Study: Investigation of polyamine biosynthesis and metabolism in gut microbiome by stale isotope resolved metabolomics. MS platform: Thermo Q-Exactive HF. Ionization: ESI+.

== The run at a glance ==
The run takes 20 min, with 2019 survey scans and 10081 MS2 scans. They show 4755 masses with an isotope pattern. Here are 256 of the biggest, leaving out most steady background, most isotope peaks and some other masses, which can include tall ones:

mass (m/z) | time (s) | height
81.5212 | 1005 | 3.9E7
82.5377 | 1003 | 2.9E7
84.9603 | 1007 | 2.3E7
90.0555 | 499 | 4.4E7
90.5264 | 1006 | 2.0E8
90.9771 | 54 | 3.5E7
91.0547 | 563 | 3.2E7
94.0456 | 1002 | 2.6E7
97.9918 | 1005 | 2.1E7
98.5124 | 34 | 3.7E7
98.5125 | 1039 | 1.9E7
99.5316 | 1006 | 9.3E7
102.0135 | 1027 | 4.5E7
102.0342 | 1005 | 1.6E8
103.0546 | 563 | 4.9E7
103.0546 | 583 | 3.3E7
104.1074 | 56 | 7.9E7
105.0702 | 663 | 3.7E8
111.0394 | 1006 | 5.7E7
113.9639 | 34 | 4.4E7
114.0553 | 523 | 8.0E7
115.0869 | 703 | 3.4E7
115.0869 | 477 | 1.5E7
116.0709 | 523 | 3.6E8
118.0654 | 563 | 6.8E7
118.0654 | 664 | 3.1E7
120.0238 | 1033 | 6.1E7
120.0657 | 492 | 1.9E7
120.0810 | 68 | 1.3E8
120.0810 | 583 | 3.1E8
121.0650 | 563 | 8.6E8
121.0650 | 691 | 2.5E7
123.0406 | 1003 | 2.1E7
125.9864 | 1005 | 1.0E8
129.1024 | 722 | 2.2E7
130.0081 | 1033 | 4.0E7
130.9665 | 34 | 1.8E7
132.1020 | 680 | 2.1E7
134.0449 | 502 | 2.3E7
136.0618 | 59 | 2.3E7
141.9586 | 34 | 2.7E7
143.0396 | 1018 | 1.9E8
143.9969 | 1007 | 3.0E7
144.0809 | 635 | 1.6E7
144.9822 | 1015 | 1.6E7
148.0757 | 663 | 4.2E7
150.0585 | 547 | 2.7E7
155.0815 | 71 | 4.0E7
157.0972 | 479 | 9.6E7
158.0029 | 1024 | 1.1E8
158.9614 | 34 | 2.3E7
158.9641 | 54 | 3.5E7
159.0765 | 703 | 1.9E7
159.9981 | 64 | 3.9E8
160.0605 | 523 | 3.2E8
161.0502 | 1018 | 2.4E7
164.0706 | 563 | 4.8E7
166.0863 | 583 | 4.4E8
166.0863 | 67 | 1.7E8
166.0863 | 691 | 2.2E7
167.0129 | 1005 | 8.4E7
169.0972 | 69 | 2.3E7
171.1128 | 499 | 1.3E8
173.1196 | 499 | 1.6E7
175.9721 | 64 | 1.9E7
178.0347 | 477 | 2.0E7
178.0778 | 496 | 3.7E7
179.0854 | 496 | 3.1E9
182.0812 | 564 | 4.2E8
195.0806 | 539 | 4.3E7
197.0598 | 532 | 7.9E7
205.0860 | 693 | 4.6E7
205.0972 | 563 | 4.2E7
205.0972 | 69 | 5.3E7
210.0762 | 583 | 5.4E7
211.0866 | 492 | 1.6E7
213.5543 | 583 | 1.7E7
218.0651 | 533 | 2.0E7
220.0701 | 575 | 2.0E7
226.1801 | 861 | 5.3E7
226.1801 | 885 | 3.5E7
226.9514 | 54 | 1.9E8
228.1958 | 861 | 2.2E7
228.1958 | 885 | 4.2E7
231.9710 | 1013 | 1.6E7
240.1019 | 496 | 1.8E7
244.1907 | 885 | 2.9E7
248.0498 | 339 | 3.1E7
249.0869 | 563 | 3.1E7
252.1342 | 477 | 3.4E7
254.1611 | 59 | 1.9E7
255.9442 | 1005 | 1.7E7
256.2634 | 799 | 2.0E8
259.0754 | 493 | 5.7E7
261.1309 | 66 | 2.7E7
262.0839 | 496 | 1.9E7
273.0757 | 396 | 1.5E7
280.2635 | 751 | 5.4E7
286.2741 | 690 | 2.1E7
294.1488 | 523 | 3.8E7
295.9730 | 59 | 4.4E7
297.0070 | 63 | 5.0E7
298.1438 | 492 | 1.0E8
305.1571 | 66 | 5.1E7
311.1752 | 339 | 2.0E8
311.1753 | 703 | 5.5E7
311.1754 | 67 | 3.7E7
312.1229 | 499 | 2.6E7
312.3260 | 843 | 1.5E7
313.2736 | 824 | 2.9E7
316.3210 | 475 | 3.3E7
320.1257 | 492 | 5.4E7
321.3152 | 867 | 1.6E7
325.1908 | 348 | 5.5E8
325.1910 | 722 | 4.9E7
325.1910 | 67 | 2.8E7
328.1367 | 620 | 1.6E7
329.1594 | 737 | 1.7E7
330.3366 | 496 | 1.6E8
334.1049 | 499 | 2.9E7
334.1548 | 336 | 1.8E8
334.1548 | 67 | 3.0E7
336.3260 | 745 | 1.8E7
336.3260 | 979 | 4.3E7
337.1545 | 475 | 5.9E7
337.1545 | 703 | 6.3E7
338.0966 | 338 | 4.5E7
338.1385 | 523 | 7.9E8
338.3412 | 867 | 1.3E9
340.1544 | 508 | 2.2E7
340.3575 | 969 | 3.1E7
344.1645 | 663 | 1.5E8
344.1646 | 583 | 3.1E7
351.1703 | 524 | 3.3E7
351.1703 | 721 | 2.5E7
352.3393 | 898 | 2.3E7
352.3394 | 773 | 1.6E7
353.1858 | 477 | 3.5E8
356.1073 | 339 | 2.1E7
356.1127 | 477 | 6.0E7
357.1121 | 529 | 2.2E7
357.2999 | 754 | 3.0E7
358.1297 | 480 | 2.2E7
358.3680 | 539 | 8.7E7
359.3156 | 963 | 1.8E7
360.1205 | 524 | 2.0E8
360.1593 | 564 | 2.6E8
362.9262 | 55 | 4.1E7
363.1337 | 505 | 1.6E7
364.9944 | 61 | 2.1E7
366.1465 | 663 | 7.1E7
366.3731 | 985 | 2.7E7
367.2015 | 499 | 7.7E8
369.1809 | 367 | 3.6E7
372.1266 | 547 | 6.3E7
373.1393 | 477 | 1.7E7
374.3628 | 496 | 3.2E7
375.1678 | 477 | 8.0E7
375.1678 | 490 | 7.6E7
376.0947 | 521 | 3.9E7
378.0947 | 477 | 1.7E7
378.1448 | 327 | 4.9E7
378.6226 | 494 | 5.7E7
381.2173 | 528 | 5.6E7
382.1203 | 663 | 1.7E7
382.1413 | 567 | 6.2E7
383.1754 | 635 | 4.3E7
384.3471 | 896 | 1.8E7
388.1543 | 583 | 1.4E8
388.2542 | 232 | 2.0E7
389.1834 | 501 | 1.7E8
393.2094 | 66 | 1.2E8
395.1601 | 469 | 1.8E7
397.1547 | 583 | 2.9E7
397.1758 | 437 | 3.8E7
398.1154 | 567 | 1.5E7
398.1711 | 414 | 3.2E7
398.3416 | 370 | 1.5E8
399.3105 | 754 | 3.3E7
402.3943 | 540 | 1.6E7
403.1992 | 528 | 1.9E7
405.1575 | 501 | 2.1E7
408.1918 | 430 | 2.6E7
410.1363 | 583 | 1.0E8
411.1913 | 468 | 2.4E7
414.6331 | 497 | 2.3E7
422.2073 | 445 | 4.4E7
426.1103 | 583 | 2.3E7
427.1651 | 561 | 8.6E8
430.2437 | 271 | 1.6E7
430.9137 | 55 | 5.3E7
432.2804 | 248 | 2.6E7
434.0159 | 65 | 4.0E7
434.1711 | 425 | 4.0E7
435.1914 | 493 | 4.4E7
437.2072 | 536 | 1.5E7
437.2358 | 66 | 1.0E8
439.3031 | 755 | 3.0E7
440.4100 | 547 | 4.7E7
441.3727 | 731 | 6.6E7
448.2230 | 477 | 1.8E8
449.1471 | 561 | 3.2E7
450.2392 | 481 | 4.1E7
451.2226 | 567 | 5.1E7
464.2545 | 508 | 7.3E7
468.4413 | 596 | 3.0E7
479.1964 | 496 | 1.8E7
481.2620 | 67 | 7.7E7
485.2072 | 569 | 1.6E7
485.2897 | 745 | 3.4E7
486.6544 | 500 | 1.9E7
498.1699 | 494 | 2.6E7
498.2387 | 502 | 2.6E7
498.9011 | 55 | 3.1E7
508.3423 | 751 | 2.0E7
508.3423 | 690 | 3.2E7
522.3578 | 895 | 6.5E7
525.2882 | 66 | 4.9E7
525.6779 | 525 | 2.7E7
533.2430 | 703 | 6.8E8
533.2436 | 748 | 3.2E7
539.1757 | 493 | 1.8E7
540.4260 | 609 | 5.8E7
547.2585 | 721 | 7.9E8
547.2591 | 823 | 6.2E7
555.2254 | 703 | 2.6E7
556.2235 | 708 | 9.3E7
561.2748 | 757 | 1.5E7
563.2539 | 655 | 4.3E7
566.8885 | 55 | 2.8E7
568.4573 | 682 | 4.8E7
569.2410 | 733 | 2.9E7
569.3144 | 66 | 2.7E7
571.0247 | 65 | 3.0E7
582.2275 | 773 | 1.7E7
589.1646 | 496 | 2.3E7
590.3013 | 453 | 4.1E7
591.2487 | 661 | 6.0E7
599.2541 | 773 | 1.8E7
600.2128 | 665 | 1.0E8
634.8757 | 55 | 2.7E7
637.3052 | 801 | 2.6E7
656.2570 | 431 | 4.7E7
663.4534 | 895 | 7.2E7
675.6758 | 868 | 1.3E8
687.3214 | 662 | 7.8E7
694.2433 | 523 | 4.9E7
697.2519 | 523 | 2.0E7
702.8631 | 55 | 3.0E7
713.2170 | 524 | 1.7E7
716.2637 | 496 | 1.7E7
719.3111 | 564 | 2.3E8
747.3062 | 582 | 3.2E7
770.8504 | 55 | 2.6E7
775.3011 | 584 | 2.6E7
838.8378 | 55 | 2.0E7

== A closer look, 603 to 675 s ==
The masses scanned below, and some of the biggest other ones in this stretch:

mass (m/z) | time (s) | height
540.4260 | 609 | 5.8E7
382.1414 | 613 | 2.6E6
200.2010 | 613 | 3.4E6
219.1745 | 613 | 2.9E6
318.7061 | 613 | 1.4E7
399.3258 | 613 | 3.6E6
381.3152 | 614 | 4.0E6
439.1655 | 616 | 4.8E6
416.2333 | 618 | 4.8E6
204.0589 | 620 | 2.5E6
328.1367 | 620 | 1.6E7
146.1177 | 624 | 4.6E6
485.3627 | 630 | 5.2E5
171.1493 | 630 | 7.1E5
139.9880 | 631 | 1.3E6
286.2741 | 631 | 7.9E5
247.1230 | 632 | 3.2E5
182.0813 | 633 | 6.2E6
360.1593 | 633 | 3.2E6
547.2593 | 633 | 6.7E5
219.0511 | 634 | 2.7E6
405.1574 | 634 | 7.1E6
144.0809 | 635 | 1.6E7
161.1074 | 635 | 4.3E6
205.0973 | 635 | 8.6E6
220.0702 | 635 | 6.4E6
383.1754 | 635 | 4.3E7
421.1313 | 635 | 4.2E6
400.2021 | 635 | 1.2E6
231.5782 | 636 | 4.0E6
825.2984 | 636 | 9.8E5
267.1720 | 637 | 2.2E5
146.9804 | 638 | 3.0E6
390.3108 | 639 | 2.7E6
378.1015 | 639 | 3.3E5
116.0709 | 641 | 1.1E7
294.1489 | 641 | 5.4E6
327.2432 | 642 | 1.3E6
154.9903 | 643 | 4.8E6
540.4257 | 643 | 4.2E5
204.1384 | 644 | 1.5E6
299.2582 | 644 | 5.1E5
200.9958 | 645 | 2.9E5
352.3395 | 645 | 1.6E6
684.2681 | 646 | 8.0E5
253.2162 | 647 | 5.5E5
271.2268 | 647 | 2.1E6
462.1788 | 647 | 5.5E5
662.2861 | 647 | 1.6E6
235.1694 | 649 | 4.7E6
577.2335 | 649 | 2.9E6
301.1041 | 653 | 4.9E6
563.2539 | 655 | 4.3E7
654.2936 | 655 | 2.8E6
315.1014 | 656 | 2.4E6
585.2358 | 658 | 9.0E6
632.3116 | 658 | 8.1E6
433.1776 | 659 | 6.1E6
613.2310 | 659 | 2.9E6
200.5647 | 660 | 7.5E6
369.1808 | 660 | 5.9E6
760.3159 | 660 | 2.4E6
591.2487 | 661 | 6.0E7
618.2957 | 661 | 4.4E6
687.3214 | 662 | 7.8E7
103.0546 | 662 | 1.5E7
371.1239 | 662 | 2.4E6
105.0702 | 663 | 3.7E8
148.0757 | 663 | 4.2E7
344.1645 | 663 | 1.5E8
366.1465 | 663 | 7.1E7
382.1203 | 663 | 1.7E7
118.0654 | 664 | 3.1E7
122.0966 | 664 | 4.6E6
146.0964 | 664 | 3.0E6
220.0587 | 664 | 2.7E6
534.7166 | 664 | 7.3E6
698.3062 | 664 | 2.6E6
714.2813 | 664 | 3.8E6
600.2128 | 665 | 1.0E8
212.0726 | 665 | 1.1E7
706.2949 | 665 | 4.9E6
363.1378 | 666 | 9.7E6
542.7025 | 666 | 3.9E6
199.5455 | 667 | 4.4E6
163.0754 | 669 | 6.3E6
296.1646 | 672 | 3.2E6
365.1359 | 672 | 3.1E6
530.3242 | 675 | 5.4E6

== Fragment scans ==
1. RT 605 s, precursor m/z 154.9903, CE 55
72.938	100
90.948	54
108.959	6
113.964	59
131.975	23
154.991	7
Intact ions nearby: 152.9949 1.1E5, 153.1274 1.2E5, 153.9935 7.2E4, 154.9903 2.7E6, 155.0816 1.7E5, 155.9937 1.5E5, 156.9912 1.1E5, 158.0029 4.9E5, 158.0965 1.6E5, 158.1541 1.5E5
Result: Likely inorganic or metal-containing ion. Confidence 0.80.

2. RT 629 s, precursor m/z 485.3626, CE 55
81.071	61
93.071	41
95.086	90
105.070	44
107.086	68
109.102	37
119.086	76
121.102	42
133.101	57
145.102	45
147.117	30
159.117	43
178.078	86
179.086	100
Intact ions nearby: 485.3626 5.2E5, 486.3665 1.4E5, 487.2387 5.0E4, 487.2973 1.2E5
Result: Ion formula C31H49O4+; adduct and structure open. Confidence 1.00.
Peak assignments:
81.071 C6H9+
93.071 C7H9+
95.086 C7H11+
105.070 C8H9+
107.086 C8H11+
109.102 C8H13+
119.086 C9H11+
121.102 C9H13+
133.101 C10H13+
145.102 C11H13+
147.117 C11H15+
159.117 C12H15+
178.078 C14H10+•
179.086 C14H11+

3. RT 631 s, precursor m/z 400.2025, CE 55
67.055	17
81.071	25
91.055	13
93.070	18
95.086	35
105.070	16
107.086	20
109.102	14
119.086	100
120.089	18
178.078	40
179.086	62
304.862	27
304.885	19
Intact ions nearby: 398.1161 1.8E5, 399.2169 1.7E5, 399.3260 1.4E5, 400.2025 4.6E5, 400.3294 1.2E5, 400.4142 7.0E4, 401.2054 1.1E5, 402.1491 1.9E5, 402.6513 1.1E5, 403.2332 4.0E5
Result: Ion formula C25H26N3O2+; adduct and structure open. This ion alone may not settle the call. Confidence 0.95.
Peak assignments:
67.055 C5H7+
81.071 C6H9+
91.055 C7H7+
93.070 C7H9+
95.086 C7H11+
105.070 C8H9+
107.086 C8H11+
109.102 C8H13+
119.086 C9H11+
178.078 C14H10+•
179.086 C14H11+

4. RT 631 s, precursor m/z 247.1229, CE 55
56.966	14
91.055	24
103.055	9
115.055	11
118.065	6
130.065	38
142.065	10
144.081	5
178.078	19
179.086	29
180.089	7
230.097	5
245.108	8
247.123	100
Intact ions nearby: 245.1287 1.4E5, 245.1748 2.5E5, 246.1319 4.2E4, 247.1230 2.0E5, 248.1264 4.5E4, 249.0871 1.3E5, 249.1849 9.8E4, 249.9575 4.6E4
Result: Ion formula C17H15N2+; adduct and structure open. Confidence 0.99.
Structure candidates for C17H14N2 [M+H]+, most likely first:
3,3'-Diindolylmethane, c1ccc2c(Cc3c[nH]c4ccccc34)c[nH]c2c1 0.10
other 0.90
Peak assignments:
91.055 C7H7+ loss of C10H8N2
103.055 C8H7+ loss of C9H8N2
115.055 C9H7+ loss of C8H8N2
118.065 C8H8N+ loss of C9H7N
130.065 C9H8N+ loss of C8H7N
142.065 C10H8N+ loss of C7H7N
144.081 C10H10N+ loss of C7H5N
178.078 C14H10+•
179.086 C14H11+ loss of C3H4N2
230.097 C17H12N+ loss of NH3
247.123 C17H15N2+ (precursor)

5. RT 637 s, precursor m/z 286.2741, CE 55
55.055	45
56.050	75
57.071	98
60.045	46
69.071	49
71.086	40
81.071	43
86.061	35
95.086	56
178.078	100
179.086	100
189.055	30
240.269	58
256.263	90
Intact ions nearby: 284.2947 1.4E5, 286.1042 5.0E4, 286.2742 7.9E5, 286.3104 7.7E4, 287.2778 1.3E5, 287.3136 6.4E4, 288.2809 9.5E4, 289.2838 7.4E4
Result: Ion formula C17H36NO2+; adduct and structure open. Confidence 1.00.
Peak assignments:
55.055 C4H7+
56.050 C3H6N+
57.071 C4H9+
60.045 C2H6NO+
69.071 C5H9+
71.086 C5H11+
81.071 C6H9+
86.061 C4H8NO+
95.086 C7H11+
240.269 C16H34N+ loss of CH2O2
256.263 C16H34NO+ loss of CH2O

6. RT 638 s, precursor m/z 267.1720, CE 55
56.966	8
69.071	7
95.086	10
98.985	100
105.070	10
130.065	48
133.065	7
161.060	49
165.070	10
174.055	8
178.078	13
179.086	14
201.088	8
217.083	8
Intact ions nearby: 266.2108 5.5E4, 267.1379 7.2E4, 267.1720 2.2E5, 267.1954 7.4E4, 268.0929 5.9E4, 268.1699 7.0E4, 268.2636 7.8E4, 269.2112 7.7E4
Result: Tentative composition C12H28O4P+. Much of the strong signal is not assigned to this ion.

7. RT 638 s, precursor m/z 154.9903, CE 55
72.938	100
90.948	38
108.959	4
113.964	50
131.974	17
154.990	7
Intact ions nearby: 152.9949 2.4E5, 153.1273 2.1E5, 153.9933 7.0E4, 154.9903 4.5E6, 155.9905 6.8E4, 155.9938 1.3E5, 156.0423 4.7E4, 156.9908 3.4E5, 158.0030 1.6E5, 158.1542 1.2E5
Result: Likely inorganic or metal-containing ion. Confidence 0.80.

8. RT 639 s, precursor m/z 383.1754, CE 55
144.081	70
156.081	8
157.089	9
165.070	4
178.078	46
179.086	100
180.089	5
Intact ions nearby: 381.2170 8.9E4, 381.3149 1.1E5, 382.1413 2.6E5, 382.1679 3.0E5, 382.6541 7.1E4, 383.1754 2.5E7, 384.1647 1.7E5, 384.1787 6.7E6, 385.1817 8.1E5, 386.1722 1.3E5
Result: Elutes with scan 3, and the two masses fit one molecule, C25H22N2O2, as [M+NH4]+ there and [M+H]+ here. The ion is then C25H23N2O2+.
Structure candidates for C25H22N2O2 [M+H]+, most likely first:
9H-fluoren-9-ylmethyl N-[2-(1H-indol-3-yl)ethyl]carbamate, O=C(NCCc1c[nH]c2ccccc12)OCC1c2ccccc2-c2ccccc21 (in silico) 0.14
other 0.86
Peak assignments:
144.081 C10H10N+
156.081 C11H10N+
165.070 C13H9+
178.078 C14H10+•
179.086 C14H11+

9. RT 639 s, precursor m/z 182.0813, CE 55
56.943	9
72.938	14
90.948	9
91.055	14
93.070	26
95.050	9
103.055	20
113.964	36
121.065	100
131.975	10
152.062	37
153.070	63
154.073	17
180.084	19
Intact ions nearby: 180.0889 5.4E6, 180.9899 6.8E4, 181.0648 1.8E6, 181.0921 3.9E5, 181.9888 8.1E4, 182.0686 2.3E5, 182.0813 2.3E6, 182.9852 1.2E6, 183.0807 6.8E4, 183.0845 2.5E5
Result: Ion formula C9H12NO3+; adduct and structure open.

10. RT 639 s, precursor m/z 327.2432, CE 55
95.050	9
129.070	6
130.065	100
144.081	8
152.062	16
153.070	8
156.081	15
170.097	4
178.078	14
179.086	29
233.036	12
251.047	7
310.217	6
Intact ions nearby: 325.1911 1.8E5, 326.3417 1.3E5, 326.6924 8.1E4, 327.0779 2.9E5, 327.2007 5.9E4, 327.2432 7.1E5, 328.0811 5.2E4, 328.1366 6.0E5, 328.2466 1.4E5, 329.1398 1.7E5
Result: Formula only (level 4): C21H30N2O, [M+H]+.
Peak assignments:
95.050 C6H7O+
129.070 C10H9+ loss of C11H22N2O
130.065 C9H8N+ loss of C12H23NO
144.081 C10H10N+ loss of C11H21NO
152.062 C12H8+•
153.070 C12H9+ loss of C9H22N2O
156.081 C11H10N+ loss of C10H21NO
170.097 C12H12N+ loss of C9H19NO
178.078 C14H10+•
179.086 C14H11+

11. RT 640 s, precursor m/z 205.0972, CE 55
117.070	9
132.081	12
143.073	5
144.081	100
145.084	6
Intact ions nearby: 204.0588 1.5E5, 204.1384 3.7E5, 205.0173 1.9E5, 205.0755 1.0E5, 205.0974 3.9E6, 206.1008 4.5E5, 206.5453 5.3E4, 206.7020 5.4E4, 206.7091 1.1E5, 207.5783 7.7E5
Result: Ion formula C11H13N2O2+; adduct and structure open. Confidence 1.00. Class: Indoles and derivatives.
Peak assignments:
117.070 C9H9+ loss of C2H4N2O2
132.081 C9H10N+ loss of C2H3NO2
144.081 C10H10N+ loss of CH3NO2

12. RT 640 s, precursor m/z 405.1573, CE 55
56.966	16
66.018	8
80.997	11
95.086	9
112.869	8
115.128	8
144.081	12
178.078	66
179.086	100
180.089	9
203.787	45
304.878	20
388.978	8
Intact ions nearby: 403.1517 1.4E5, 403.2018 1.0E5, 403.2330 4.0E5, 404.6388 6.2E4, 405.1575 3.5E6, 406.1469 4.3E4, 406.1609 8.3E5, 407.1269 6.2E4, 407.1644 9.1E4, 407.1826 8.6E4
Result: Comes out with scan 8, and together they fit one molecule, C25H22N2O2, as [M+H]+ there and [M+Na]+ here. So this ion is probably C25H22N2NaO2+.
Peak assignments:
80.997 C4HO2+
95.086 C7H11+
144.081 C10H10N+
178.078 C14H10+•
179.086 C14H11+

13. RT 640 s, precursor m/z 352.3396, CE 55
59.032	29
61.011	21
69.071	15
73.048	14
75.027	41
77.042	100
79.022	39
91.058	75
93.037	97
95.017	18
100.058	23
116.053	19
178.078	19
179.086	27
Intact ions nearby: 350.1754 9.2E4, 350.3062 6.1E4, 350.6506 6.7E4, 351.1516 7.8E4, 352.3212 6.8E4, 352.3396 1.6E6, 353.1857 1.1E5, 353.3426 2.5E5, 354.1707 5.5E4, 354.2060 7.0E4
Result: No annotation.

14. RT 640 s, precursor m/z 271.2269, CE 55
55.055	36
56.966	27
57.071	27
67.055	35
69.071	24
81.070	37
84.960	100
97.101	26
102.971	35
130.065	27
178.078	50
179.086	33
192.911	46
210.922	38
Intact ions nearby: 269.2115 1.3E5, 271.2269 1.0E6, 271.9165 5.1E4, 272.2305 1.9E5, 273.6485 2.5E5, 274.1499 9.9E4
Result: Tentative composition C16H31O3+. This ion alone may not settle the call. Much of the strong signal is not assigned to this ion.

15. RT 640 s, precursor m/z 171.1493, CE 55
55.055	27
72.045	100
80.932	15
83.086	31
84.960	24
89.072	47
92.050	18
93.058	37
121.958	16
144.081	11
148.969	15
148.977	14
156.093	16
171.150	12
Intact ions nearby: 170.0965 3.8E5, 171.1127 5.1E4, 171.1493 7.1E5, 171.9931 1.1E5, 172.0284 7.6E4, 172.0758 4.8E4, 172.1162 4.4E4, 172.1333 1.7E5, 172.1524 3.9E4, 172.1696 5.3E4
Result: Likely formula C9H18N2O ([M+H]+, ion C9H19N2O+). Confidence 0.83.
Structure candidates for C9H18N2O [M+H]+, most likely first:
3-Cyclohexyl-1,1-dimethylurea, CN(C)C(=O)NC1CCCCC1 0.22
other 0.78
Peak assignments:
55.055 C4H7+ loss of C5H12N2O
72.045 C3H6NO+ loss of C6H13N
83.086 C6H11+ loss of C3H8N2O
89.072 C3H9N2O+ loss of C6H10
92.050 C6H6N+
93.058 C6H7N+•
171.150 C9H19N2O+ (precursor)

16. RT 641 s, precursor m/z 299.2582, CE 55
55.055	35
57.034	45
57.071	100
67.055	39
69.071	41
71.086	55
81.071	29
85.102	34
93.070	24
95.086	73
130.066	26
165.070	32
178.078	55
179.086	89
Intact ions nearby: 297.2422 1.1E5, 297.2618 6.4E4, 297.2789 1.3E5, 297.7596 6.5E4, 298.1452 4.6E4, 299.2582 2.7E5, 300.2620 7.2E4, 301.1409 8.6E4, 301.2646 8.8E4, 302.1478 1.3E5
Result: Ion formula C18H35O3+; adduct and structure open. Confidence 0.99.
Peak assignments:
55.055 C4H7+
57.034 C3H5O+
57.071 C4H9+
67.055 C5H7+
69.071 C5H9+
71.086 C5H11+
81.071 C6H9+
85.102 C6H13+
93.070 C7H9+
95.086 C7H11+

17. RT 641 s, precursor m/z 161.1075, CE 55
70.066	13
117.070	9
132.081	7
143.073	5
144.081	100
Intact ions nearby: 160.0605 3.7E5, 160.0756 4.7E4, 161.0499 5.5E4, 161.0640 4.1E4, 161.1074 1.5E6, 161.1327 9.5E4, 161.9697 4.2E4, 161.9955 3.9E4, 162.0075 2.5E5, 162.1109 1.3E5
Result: Likely formula C10H12N2 ([M+H]+, ion C10H13N2+). Confidence 0.94. Class: Indoles and derivatives.
Structure candidates for C10H12N2 [M+H]+, most likely first:
Tryptamine, NCCc1c[nH]c2ccccc12 0.20
other 0.80
Peak assignments:
70.066 C4H8N+ loss of C6H5N
117.070 C9H9+ loss of CH4N2
132.081 C9H10N+ loss of CH3N
144.081 C10H10N+ loss of NH3

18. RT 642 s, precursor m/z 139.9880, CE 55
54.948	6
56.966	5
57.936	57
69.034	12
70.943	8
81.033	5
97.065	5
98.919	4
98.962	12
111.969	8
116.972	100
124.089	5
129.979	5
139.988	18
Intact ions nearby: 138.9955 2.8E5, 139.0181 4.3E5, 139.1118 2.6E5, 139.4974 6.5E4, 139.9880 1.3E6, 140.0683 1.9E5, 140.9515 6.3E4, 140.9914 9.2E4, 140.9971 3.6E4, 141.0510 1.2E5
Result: Likely inorganic or metal-containing ion. Confidence 0.80.

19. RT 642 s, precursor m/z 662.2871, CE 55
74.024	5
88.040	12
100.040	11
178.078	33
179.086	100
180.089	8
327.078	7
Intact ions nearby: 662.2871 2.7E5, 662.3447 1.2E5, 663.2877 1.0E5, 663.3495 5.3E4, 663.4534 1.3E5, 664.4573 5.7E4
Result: Low-mass fragments fit 100.040 C4H6NO2+, 88.040 C3H6NO2+.

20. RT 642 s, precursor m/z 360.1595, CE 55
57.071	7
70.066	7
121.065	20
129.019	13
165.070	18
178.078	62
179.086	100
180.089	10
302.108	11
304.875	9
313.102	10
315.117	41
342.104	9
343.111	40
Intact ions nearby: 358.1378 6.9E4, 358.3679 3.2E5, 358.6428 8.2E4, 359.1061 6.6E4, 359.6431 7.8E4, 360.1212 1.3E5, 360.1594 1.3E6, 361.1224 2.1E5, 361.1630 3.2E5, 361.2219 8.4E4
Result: Tentative composition C23H22NO3+. Confidence 0.51.
Peak assignments:
57.071 C4H9+
70.066 C4H8N+
121.065 C8H9O+
165.070 C13H9+ loss of C10H13NO3
178.078 C14H10+•
179.086 C14H11+ loss of C9H11NO3

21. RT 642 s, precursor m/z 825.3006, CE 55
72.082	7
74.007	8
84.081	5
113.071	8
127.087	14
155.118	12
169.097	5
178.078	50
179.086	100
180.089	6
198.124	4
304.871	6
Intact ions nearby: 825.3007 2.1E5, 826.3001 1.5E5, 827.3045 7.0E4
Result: Low-mass fragments fit 127.087 C6H11N2O+, 113.071 C5H9N2O+, 72.082 C4H10N+.

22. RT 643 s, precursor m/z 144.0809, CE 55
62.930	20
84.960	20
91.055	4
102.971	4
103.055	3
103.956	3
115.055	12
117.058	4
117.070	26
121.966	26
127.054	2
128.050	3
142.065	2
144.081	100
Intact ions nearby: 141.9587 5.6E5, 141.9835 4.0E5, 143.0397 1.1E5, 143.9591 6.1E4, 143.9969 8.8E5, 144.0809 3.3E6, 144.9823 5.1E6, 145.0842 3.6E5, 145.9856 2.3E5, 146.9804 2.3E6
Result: Elutes with scan 8, which has this ion among its fragments, so it may be a piece broken off in the ion source. Going by this scan only: Ion formula C10H10N+; adduct and structure open.

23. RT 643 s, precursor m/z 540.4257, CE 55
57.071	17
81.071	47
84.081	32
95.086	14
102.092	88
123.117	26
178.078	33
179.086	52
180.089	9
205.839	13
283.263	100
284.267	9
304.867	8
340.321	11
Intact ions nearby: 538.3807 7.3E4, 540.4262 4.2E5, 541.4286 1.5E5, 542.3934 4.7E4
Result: Likely formula C31H57NO6 ([M+H]+, ion C31H58NO6+). Confidence 0.79.
Structure candidates for C31H57NO6 [M+H]+, most likely first:
CCCCCCCCCCCCCCCC(=O)OCCN1C(C)(C)CC(OC(=O)CCC(=O)O)CC1(C)C (in silico) 0.18
other 0.82
Peak assignments:
57.071 C4H9+
81.071 C6H9+
84.081 C5H10N+
95.086 C7H11+
102.092 C5H12NO+
123.117 C9H15+
178.078 C14H10+•
179.086 C14H11+

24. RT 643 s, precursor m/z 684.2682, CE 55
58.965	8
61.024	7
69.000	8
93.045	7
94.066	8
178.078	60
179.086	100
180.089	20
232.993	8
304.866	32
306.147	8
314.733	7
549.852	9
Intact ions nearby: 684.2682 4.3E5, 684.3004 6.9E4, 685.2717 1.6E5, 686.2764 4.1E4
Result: Low-mass fragments fit 94.066 C6H8N+, 93.045 C5H5N2+.

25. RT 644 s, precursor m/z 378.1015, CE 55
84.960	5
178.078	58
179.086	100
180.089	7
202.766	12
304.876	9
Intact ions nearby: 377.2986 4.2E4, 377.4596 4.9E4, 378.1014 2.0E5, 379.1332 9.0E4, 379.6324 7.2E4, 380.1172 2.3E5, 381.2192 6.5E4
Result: Candidate ion formulas, none certain: C18H18ClFN3O3+, score 0.34.

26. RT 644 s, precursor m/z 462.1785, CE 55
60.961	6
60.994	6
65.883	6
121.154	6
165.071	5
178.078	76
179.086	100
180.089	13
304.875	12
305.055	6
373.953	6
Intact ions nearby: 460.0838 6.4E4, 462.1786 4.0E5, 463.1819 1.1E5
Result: Unassigned.

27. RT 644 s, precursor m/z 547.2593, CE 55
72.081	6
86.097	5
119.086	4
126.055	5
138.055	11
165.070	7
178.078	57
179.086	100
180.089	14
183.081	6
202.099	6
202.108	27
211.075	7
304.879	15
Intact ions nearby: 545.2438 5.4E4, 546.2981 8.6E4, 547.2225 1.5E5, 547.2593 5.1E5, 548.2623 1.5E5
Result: Likely formula C35H34N2O4 ([M+H]+, ion C35H35N2O4+). Confidence 0.81.
Structure candidates for C35H34N2O4 [M+H]+, most likely first:
O=C(NCCCCCNC(=O)OCC1c2ccccc2-c2ccccc21)OCC1c2ccccc2-c2ccccc21 (in silico) 0.22
other 0.78
Peak assignments:
72.081 C4H10N+
86.097 C5H12N+
119.086 C9H11+
126.055 C6H8NO2+
138.055 C7H8NO2+
165.070 C13H9+
178.078 C14H10+•
179.086 C14H11+
183.081 C13H11O+
202.108 C9H16NO4+
211.075 C14H11O2+

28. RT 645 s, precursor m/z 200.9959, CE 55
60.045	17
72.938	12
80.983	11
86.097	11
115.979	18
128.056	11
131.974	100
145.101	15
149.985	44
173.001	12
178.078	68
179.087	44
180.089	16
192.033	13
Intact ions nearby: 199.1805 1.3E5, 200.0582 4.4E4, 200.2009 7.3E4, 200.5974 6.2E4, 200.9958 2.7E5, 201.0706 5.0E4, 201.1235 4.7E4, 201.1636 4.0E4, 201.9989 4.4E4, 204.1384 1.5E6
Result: No annotation. The spectrum may be mixed.

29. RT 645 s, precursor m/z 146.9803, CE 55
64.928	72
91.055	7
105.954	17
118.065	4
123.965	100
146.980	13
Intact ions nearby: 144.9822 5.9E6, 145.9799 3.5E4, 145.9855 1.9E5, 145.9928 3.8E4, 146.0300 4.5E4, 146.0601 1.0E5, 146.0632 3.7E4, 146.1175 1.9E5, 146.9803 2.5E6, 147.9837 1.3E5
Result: Likely inorganic or metal-containing ion. Confidence 0.80.

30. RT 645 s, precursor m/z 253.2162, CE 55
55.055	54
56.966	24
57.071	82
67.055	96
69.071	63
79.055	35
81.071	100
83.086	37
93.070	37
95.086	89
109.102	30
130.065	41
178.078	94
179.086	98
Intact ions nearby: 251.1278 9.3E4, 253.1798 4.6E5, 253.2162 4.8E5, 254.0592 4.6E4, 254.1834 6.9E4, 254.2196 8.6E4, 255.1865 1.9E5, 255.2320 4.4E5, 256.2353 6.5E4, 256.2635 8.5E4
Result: Ion formula C16H29O2+; adduct and structure open. Confidence 0.99.
Peak assignments:
55.055 C4H7+ loss of C12H22O2
57.071 C4H9+ loss of C12H20O2
67.055 C5H7+ loss of C11H22O2
69.071 C5H9+ loss of C11H20O2
79.055 C6H7+ loss of C10H22O2
81.071 C6H9+ loss of C10H20O2
83.086 C6H11+ loss of C10H18O2
93.070 C7H9+ loss of C9H20O2
95.086 C7H11+ loss of C9H18O2
109.102 C8H13+ loss of C8H16O2

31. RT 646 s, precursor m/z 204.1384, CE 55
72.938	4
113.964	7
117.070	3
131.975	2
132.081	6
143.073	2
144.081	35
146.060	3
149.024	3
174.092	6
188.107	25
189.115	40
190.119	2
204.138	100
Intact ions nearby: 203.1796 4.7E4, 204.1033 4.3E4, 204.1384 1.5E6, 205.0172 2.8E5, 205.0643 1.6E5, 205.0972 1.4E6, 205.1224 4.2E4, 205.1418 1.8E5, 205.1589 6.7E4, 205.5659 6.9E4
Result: Likely formula C13H17NO ([M+H]+, ion C13H18NO+). Confidence 0.82.
Peak assignments:
117.070 C9H9+ loss of C4H9NO
132.081 C9H10N+ loss of C4H8O
144.081 C10H10N+ loss of C3H8O
146.060 C9H8NO+ loss of C4H10
174.092 C11H12NO+ loss of C2H6
188.107 C12H14NO+ loss of CH4
189.115 C12H15NO+•
204.138 C13H18NO+ (precursor)

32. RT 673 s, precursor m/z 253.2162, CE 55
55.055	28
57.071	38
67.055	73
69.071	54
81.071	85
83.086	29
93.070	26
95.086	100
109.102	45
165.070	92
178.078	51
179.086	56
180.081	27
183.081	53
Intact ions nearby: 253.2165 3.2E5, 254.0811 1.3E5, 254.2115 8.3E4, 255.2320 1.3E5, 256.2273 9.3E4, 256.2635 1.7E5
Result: Ion formula C16H29O2+; adduct and structure open. Confidence 1.00.
Peak assignments:
55.055 C4H7+ loss of C12H22O2
57.071 C4H9+ loss of C12H20O2
67.055 C5H7+ loss of C11H22O2
69.071 C5H9+ loss of C11H20O2
81.071 C6H9+ loss of C10H20O2
83.086 C6H11+ loss of C10H18O2
93.070 C7H9+ loss of C9H20O2
95.086 C7H11+ loss of C9H18O2
109.102 C8H13+ loss of C8H16O2

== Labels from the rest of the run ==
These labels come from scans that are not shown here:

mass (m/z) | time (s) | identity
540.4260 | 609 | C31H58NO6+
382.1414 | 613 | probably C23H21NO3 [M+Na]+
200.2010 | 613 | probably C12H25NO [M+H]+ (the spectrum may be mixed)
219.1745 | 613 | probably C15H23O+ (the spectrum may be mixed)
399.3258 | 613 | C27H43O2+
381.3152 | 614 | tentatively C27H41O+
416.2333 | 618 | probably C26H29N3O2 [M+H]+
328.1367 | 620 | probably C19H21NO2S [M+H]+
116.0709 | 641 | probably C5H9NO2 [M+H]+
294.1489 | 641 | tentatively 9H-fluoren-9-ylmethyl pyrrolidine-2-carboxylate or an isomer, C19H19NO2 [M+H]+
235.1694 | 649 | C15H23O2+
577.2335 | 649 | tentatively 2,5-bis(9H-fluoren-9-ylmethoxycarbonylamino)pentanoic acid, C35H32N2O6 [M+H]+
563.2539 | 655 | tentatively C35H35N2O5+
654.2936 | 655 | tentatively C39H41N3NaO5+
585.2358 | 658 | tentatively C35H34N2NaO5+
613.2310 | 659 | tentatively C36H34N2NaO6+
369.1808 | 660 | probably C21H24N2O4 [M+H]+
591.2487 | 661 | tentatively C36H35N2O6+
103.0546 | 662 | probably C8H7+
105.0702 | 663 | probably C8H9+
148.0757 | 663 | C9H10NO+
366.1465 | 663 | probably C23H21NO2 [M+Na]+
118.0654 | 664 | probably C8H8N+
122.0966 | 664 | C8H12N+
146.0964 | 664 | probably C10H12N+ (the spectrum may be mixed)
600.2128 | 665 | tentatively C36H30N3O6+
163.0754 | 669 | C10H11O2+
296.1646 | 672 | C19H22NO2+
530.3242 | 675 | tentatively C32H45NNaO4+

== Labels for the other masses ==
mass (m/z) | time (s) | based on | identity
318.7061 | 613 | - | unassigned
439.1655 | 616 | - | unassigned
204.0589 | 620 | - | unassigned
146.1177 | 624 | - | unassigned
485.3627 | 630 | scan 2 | C31H49O4+
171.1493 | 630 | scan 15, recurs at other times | probably C9H18N2O [M+H]+ (perhaps background, or a peak's tail)
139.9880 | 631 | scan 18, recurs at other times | probably an inorganic or metal-containing ion (perhaps background, or a peak's tail)
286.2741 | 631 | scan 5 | C17H36NO2+
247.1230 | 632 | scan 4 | C17H15N2+
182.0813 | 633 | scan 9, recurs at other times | probably C9H12NO3+ (perhaps background, or a peak's tail)
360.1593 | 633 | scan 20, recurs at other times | tentatively C23H22NO3+ (perhaps background, or a peak's tail)
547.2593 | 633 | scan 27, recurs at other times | probably C35H34N2O4 [M+H]+ (perhaps background, or a peak's tail)
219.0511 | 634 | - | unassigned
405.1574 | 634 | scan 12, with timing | probably [M+Na]+ of the molecule that gives 383.1754 (C25H22N2O2)
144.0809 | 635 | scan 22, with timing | C10H10N+, probably an in-source fragment of the molecule that gives 383.1754 (C25H22N2O2)
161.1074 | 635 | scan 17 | probably C10H12N2 [M+H]+
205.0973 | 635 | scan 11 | C11H13N2O2+
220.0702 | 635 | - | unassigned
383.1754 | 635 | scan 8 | probably C25H22N2O2 [M+H]+
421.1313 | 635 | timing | probably [M+K]+ of the molecule that gives 383.1754 (C25H22N2O2)
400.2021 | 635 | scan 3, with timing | probably [M+NH4]+ of the molecule that gives 383.1754 (C25H22N2O2)
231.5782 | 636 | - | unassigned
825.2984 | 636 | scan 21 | unassigned
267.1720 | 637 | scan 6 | tentatively C12H28O4P+ (the spectrum may be mixed)
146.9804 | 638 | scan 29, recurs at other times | probably an inorganic or metal-containing ion (perhaps background, or a peak's tail)
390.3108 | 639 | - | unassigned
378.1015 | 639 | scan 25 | unassigned
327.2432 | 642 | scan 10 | probably C21H30N2O [M+H]+
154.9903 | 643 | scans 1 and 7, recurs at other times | probably an inorganic or metal-containing ion (perhaps background, or a peak's tail)
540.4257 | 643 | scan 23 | probably C31H57NO6 [M+H]+
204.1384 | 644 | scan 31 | probably C13H17NO [M+H]+
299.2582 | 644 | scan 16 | C18H35O3+
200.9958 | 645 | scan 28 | unassigned
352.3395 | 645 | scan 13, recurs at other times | unassigned (perhaps background, or a peak's tail)
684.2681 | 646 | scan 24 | unassigned
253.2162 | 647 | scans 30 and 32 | C16H29O2+
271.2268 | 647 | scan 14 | tentatively C16H31O3+ (the spectrum may be mixed)
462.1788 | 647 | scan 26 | unassigned
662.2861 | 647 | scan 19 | unassigned
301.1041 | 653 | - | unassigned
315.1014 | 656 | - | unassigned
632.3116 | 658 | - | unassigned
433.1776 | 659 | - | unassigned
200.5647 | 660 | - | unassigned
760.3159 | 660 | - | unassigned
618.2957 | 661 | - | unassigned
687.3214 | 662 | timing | probably [2M+H]+ of the molecule that gives 366.1465 (C23H21NO2)
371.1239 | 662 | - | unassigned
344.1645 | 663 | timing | probably [M+H]+ of the molecule that gives 366.1465 (C23H21NO2)
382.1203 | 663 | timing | probably [M+K]+ of the molecule that gives 366.1465 (C23H21NO2)
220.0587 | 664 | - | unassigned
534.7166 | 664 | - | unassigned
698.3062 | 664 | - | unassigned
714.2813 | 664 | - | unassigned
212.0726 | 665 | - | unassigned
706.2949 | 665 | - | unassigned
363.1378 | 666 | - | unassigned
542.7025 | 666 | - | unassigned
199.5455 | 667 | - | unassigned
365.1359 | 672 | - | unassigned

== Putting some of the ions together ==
- At 635 s, 5 masses probably come from one molecule, C25H22N2O2: 383.1754 [M+H]+, 405.1574 [M+Na]+, 400.2021 [M+NH4]+, 421.1313 [M+K]+ and 144.0809 fragment.
- At 663 s, 4 masses probably come from one molecule, C23H21NO2: 366.1465 [M+Na]+, 344.1645 [M+H]+, 382.1203 [M+K]+ and 687.3214 [2M+H]+.